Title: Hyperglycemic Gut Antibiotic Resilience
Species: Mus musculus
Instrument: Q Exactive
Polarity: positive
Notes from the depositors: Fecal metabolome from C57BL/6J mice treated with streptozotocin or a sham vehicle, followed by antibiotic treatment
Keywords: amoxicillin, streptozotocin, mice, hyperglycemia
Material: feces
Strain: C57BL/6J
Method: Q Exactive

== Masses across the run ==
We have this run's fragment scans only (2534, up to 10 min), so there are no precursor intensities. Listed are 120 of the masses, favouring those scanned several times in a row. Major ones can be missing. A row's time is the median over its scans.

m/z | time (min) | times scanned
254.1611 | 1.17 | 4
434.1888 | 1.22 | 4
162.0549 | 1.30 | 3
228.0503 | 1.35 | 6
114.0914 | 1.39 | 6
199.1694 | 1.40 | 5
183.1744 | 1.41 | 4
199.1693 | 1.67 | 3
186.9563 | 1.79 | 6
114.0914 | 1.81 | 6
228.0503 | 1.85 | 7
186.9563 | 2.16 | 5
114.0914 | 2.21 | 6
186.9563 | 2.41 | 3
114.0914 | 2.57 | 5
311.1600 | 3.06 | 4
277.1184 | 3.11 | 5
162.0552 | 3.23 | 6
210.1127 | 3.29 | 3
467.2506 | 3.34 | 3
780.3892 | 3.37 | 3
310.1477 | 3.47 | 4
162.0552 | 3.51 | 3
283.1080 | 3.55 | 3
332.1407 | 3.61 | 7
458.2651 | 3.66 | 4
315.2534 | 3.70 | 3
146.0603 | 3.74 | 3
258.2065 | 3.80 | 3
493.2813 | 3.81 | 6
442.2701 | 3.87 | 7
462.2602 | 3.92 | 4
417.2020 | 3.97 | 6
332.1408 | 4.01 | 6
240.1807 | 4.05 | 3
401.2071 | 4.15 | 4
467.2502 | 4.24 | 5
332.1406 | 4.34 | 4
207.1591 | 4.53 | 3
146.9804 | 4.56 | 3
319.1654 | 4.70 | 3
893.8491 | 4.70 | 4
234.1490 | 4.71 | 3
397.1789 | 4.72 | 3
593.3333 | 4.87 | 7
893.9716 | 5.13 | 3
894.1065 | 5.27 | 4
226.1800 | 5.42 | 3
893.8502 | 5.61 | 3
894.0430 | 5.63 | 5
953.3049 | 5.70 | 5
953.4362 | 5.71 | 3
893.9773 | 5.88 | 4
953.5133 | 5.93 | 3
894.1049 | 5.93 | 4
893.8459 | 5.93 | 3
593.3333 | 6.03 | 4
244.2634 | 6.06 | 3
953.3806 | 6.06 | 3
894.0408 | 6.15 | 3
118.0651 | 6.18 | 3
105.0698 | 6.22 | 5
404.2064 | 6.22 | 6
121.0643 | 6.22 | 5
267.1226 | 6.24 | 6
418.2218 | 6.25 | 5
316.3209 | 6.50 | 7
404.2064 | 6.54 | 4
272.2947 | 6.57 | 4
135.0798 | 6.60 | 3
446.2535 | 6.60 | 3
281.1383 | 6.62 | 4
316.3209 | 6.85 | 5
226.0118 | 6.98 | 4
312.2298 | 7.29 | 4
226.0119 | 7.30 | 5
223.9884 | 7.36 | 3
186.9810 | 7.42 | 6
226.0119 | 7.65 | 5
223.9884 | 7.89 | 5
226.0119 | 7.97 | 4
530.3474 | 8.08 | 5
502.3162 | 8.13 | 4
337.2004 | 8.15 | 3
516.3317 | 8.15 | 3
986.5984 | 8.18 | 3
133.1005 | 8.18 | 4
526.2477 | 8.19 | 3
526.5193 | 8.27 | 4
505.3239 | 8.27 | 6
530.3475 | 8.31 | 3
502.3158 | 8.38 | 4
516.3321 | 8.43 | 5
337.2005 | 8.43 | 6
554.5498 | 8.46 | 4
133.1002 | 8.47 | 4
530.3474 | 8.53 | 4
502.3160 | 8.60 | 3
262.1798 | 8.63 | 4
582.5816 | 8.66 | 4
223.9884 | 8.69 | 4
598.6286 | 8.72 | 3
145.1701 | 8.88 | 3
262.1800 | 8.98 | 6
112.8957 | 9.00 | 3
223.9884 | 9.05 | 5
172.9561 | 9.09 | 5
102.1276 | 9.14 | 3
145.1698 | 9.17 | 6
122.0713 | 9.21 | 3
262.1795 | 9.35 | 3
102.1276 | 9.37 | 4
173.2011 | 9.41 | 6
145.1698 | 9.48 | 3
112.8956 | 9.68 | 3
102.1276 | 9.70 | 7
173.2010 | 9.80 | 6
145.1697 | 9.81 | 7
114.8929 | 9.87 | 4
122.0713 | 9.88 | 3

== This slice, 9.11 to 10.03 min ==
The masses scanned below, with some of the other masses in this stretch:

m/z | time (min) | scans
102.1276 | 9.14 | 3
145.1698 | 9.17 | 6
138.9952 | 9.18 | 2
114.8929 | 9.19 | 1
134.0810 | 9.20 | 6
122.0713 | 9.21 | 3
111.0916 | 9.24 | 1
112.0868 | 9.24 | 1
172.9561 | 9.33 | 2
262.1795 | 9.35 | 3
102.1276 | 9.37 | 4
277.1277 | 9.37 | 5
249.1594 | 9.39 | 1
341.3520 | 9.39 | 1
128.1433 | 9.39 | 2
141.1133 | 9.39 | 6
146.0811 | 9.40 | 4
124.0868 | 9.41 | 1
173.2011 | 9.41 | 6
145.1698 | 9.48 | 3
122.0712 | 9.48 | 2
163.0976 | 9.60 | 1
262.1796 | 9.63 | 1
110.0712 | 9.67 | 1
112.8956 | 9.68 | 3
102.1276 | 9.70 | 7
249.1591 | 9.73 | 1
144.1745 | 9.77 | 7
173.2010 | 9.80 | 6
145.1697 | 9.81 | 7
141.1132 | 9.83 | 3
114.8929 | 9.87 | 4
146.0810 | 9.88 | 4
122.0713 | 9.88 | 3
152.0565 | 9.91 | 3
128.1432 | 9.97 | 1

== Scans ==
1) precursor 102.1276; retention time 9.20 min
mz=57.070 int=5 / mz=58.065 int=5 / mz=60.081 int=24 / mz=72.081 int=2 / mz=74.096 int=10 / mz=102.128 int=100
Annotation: The ion is C6H16N+. Estimated probability 1.00.
Peak assignments: 57.070: C4H9+ | 58.065: C3H8N+ | 60.081: C3H10N+ | 72.081: C4H10N+ | 74.096: C4H12N+ | 102.128: precursor

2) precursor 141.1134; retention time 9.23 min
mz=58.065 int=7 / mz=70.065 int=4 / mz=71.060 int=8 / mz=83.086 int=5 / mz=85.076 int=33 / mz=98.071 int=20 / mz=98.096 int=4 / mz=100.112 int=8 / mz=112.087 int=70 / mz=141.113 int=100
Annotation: [M+H]+, C6H12N4, C1N2CN3CN1CN(C2)C3, Methenamine [level 2].
Peak assignments: 58.065: C3H8N+ | 71.060: C3H7N2+ | 85.076: C4H9N2+ | 98.071: C4H8N3+ | 112.087: C5H10N3+ | 141.113: precursor

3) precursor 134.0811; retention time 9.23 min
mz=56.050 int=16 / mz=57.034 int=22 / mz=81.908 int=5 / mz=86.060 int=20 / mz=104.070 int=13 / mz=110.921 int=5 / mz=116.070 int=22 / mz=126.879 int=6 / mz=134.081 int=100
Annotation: Likely formula C5H11NO3 ([M+H]+, ion C5H12NO3+). Estimated probability 0.92.
Possible structures for C5H11NO3 [M+H]+ (probability): [4-(hydroxymethyl)-1,3-oxazolidin-4-yl]methanol, OCC1(CO)COCN1 30% | 6-amino-1,3-dioxepan-5-ol, NC1COCOCC1O 5% | none of these 65%
Peak assignments: 56.050: C3H6N+ | 57.034: C3H5O+ | 86.060: C4H8NO+ | 104.070: C4H10NO2+ | 116.070: C5H10NO2+ | 134.081: precursor

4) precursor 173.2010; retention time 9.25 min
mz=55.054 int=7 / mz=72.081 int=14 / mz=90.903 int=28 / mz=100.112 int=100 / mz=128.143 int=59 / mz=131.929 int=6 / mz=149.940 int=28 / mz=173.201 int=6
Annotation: Likely formula C10H24N2 ([M+H]+, ion C10H25N2+). Estimated probability 0.98. Likely class: Organonitrogen compounds.
Peak assignments: 55.054: C4H7+ | 72.081: C4H10N+ | 100.112: C6H14N+ | 128.143: C8H18N+ | 173.201: precursor

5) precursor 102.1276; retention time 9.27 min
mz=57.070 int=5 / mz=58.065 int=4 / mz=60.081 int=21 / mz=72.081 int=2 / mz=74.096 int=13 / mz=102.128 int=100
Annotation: The ion is C6H16N+. Estimated probability 1.00.
Peak assignments: 57.070: C4H9+ | 58.065: C3H8N+ | 60.081: C3H10N+ | 72.081: C4H10N+ | 74.096: C4H12N+ | 102.128: precursor

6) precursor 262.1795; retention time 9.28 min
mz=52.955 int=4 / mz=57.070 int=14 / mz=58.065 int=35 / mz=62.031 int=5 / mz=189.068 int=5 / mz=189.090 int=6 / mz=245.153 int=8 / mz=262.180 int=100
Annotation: The ion is C16H24NO2+. Estimated probability 1.00.
Peak assignments: 57.070: C4H9+ | 58.065: C3H8N+ | 245.153: C16H21O2+ | 262.180: precursor

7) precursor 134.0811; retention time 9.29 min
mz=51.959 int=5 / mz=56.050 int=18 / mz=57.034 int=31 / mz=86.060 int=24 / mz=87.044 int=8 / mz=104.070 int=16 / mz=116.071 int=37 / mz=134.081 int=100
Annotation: Likely formula C5H11NO3 ([M+H]+, ion C5H12NO3+). Estimated probability 0.94.
Possible structures for C5H11NO3 [M+H]+ (probability): [4-(hydroxymethyl)-1,3-oxazolidin-4-yl]methanol, OCC1(CO)COCN1 30% | 6-amino-1,3-dioxepan-5-ol, NC1COCOCC1O 5% | none of these 65%
Peak assignments: 56.050: C3H6N+ | 57.034: C3H5O+ | 86.060: C4H8NO+ | 87.044: C4H7O2+ | 104.070: C4H10NO2+ | 116.071: C5H10NO2+ | 134.081: precursor

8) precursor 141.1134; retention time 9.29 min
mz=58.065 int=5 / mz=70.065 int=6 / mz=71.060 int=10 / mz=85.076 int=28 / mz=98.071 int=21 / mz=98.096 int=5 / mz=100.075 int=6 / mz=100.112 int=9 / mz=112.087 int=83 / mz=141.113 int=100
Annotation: Putatively Methenamine (C6H12N4, [M+H]+): C1N2CN3CN1CN(C2)C3.
Peak assignments: 58.065: C3H8N+ | 71.060: C3H7N2+ | 85.076: C4H9N2+ | 98.071: C4H8N3+ | 112.087: C5H10N3+ | 141.113: precursor

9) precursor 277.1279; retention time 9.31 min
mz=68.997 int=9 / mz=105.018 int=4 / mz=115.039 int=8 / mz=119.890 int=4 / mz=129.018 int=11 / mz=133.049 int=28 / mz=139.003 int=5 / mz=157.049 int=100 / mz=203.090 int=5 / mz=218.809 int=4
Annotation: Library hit: Triethyl citrate; C12H20O7; [M+H]+; CCOC(=O)CC(O)(CC(=O)OCC)C(=O)OCC.
Peak assignments: 68.997: C3HO2+ | 105.018: C3H5O4+ | 115.039: C5H7O3+ | 129.018: C5H5O4+ | 133.049: C5H9O4+ | 157.049: C7H9O4+ | 203.090: C9H15O5+

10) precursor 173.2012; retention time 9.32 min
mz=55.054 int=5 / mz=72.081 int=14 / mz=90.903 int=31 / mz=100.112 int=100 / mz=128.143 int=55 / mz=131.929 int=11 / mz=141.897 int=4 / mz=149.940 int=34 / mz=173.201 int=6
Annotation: Likely formula C10H24N2 ([M+H]+, ion C10H25N2+). Estimated probability 0.99. Likely class: Organonitrogen compounds.
Peak assignments: 55.054: C4H7+ | 72.081: C4H10N+ | 100.112: C6H14N+ | 128.143: C8H18N+ | 173.201: precursor

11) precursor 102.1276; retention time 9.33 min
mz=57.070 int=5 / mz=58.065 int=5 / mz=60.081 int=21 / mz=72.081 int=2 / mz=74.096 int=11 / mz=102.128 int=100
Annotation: The ion is C6H16N+. Estimated probability 1.00.
Peak assignments: 57.070: C4H9+ | 58.065: C3H8N+ | 60.081: C3H10N+ | 72.081: C4H10N+ | 74.096: C4H12N+ | 102.128: precursor

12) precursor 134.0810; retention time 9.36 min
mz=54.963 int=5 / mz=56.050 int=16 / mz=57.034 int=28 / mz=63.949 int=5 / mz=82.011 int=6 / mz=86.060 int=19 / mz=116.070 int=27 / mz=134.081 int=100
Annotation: Likely formula C5H11NO3 ([M+H]+, ion C5H12NO3+). Estimated probability 0.84.
Possible structures for C5H11NO3 [M+H]+ (probability): [4-(hydroxymethyl)-1,3-oxazolidin-4-yl]methanol, OCC1(CO)COCN1 7% | 6-amino-1,3-dioxepan-5-ol, NC1COCOCC1O 4% | none of these 89%
Peak assignments: 56.050: C3H6N+ | 57.034: C3H5O+ | 86.060: C4H8NO+ | 116.070: C5H10NO2+ | 134.081: precursor

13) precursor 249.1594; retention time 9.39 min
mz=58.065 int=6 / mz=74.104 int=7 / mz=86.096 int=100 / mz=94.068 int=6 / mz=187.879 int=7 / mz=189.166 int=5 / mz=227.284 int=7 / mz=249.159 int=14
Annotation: Tentative composition C14H21N2O2+. Estimated probability 0.73.
Possible structures for C14H20N2O2 [M+H]+ (probability): N-(4-acetylphenyl)-2-(diethylamino)acetamide, CCN(CC)CC(=O)Nc1ccc(C(C)=O)cc1 14% | N-(3-acetylphenyl)-2-(diethylamino)acetamide, CCN(CC)CC(=O)Nc1cccc(C(C)=O)c1 4% | none of these 82%
Peak assignments: 58.065: C3H8N+ | 86.096: C5H12N+ | 249.159: precursor

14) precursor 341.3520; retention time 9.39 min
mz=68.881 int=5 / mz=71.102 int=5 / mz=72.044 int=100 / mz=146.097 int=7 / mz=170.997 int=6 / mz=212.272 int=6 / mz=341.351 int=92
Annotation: Fragments with one fitting formula: 72.044 C3H6NO+. Ranked ion formulas (unconfirmed): C21H45N2O+ 0.54. If right, neutral C21H44N2O, [M+H]+.

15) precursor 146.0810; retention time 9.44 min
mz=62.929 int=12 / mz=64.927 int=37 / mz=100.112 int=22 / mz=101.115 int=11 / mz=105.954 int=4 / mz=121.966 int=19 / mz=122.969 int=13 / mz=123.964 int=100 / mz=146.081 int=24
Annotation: Tentative composition C6H12NO3+. This spectrum alone may not be enough to confirm it. Some main peaks are unassigned, so the spectrum may be mixed.

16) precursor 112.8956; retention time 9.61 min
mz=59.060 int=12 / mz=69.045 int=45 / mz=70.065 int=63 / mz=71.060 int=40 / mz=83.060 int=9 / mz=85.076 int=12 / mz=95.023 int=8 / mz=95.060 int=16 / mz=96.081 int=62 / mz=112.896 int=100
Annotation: Unassigned.

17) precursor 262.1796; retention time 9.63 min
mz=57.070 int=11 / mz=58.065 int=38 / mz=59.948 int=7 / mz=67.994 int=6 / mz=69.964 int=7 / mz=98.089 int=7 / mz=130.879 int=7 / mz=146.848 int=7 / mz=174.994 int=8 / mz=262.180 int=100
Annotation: Tentative composition C16H24NO2+.

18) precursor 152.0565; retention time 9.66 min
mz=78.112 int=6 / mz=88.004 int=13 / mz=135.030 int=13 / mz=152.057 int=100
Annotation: Tentative composition C5H6N5O+.

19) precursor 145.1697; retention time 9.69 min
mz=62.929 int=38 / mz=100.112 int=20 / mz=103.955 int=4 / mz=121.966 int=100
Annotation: Likely formula C8H20N2 ([M+H]+, ion C8H21N2+). Some main peaks are unassigned, so the spectrum may be mixed.

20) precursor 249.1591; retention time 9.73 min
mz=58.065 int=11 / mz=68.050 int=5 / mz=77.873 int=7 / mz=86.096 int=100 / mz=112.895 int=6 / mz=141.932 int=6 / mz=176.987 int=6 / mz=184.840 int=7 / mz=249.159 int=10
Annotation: Tentative composition C14H21N2O2+. Estimated probability 0.52.
Possible structures for C14H20N2O2 [M+H]+ (probability): N-(4-acetylphenyl)-2-(diethylamino)acetamide, CCN(CC)CC(=O)Nc1ccc(C(C)=O)cc1 20% | none of these 80%
Peak assignments: 58.065: C3H8N+ | 68.050: C4H6N+ | 86.096: C5H12N+ | 249.159: precursor

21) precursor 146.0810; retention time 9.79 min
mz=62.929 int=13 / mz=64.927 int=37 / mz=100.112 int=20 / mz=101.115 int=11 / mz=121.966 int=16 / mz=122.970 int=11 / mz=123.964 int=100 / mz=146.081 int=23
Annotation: Tentative composition C6H12NO3+. This spectrum alone may not be enough to confirm it. Some main peaks are unassigned, so the spectrum may be mixed.

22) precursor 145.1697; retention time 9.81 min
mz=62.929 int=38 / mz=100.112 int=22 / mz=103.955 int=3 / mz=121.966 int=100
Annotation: Likely formula C8H20N2 ([M+H]+, ion C8H21N2+). Some main peaks are unassigned, so the spectrum may be mixed.

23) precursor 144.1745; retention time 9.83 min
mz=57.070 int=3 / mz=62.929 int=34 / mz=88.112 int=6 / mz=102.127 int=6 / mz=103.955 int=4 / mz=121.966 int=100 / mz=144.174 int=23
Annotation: Tentative composition C9H22N+. Some main peaks are unassigned, so the spectrum may be mixed.

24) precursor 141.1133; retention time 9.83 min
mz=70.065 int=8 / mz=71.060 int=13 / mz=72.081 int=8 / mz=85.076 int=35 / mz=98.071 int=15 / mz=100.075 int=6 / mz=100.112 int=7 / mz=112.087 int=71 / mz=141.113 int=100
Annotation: Likely Methenamine, C1N2CN3CN1CN(C2)C3 (C6H12N4, [M+H]+). Estimated probability 0.87.
Possible structures for C6H12N4 [M+H]+ (probability): Methenamine, C1N2CN3CN1CN(C2)C3 87% | none of these 13%
Peak assignments: 70.065: C4H8N+ | 71.060: C3H7N2+ | 72.081: C4H10N+ | 85.076: C4H9N2+ | 98.071: C4H8N3+ | 112.087: C5H10N3+ | 141.113: precursor

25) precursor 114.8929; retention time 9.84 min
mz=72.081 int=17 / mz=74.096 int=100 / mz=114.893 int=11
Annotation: Unassigned.

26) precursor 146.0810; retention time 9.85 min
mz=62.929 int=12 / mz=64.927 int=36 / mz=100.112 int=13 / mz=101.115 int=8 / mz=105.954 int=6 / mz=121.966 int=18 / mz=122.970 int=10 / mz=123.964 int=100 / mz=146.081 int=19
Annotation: Tentative composition C6H12NO3+. This spectrum alone may not be enough to confirm it. Some main peaks are unassigned, so the spectrum may be mixed.

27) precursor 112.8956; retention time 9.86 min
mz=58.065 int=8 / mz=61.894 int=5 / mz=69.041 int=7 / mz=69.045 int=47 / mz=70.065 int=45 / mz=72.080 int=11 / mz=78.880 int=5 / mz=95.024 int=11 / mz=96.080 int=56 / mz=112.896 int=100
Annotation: Not annotated.

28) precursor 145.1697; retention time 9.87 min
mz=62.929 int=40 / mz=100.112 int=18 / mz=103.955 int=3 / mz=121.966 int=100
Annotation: Likely formula C8H20N2 ([M+H]+, ion C8H21N2+). Some main peaks are unassigned, so the spectrum may be mixed.

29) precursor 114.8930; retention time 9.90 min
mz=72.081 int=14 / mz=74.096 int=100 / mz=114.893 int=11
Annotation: No annotation.

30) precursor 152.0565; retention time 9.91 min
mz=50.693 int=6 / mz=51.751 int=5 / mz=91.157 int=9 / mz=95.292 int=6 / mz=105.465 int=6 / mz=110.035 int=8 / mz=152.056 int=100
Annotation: The ion is C5H6N5O+. A better scan would help confirm this.

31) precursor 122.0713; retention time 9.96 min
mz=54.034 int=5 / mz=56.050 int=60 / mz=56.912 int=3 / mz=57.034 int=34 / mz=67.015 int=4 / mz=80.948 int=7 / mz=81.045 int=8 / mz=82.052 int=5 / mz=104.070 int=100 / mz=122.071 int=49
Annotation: Fragments with one fitting formula: 81.045 C4H5N2+, 57.034 C3H5O+, 54.034 C3H4N+.

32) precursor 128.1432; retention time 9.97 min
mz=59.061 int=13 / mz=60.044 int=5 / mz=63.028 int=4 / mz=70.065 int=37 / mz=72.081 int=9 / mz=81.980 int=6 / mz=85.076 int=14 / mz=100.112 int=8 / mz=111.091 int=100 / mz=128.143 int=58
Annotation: Likely formula C8H17N ([M+H]+, ion C8H18N+). Some main peaks are unassigned, so the spectrum may be mixed.

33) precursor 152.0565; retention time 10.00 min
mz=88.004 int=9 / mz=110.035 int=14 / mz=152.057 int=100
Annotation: The ion is C5H6N5O+. A better scan would help confirm this. Estimated probability 0.98.
Peak assignments: 110.035: C4H4N3O+ | 152.057: precursor

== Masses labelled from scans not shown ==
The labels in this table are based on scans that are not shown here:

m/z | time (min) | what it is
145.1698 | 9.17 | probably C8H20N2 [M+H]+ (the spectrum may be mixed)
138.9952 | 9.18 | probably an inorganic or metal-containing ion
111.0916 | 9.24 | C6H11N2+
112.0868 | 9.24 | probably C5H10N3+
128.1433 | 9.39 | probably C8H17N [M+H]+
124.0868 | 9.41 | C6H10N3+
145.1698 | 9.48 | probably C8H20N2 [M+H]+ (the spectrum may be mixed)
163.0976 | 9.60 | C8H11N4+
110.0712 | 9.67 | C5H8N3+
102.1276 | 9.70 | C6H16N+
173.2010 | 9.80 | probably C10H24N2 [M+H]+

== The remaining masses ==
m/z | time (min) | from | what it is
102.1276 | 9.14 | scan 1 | C6H16N+
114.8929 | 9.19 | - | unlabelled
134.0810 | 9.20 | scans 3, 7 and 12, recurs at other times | probably C5H11NO3 [M+H]+ (perhaps background, or a peak's tail)
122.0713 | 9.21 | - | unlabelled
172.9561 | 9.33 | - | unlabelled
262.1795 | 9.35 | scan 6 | C16H24NO2+
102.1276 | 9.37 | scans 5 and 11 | C6H16N+
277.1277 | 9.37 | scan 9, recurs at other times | putatively Triethyl citrate, C12H20O7 [M+H]+, usually a lab contaminant (perhaps background, or a peak's tail)
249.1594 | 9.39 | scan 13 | tentatively C14H21N2O2+
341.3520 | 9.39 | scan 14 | unlabelled
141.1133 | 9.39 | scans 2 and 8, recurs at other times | putatively Methenamine, C6H12N4 [M+H]+, usually a lab contaminant (perhaps background, or a peak's tail)
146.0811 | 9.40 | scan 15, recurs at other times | tentatively C6H12NO3+ (the spectrum may be mixed) (perhaps background, or a peak's tail)
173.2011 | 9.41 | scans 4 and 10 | probably C10H24N2 [M+H]+
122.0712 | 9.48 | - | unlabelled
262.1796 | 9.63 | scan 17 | tentatively C16H24NO2+
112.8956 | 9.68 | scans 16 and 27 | unlabelled
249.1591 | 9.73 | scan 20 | tentatively C14H21N2O2+
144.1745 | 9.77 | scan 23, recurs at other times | tentatively C9H22N+ (the spectrum may be mixed) (perhaps background, or a peak's tail)
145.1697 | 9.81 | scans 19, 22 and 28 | probably C8H20N2 [M+H]+ (the spectrum may be mixed)
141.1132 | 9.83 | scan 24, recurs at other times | likely Methenamine, C6H12N4 [M+H]+, usually a lab contaminant (perhaps background, or a peak's tail)
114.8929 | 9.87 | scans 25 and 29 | unlabelled
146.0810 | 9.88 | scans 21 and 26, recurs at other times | tentatively C6H12NO3+ (the spectrum may be mixed) (perhaps background, or a peak's tail)
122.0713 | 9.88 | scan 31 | unlabelled
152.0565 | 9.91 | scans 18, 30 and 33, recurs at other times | tentatively C5H6N5O+ (perhaps background, or a peak's tail)
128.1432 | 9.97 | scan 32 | probably C8H17N [M+H]+ (the spectrum may be mixed)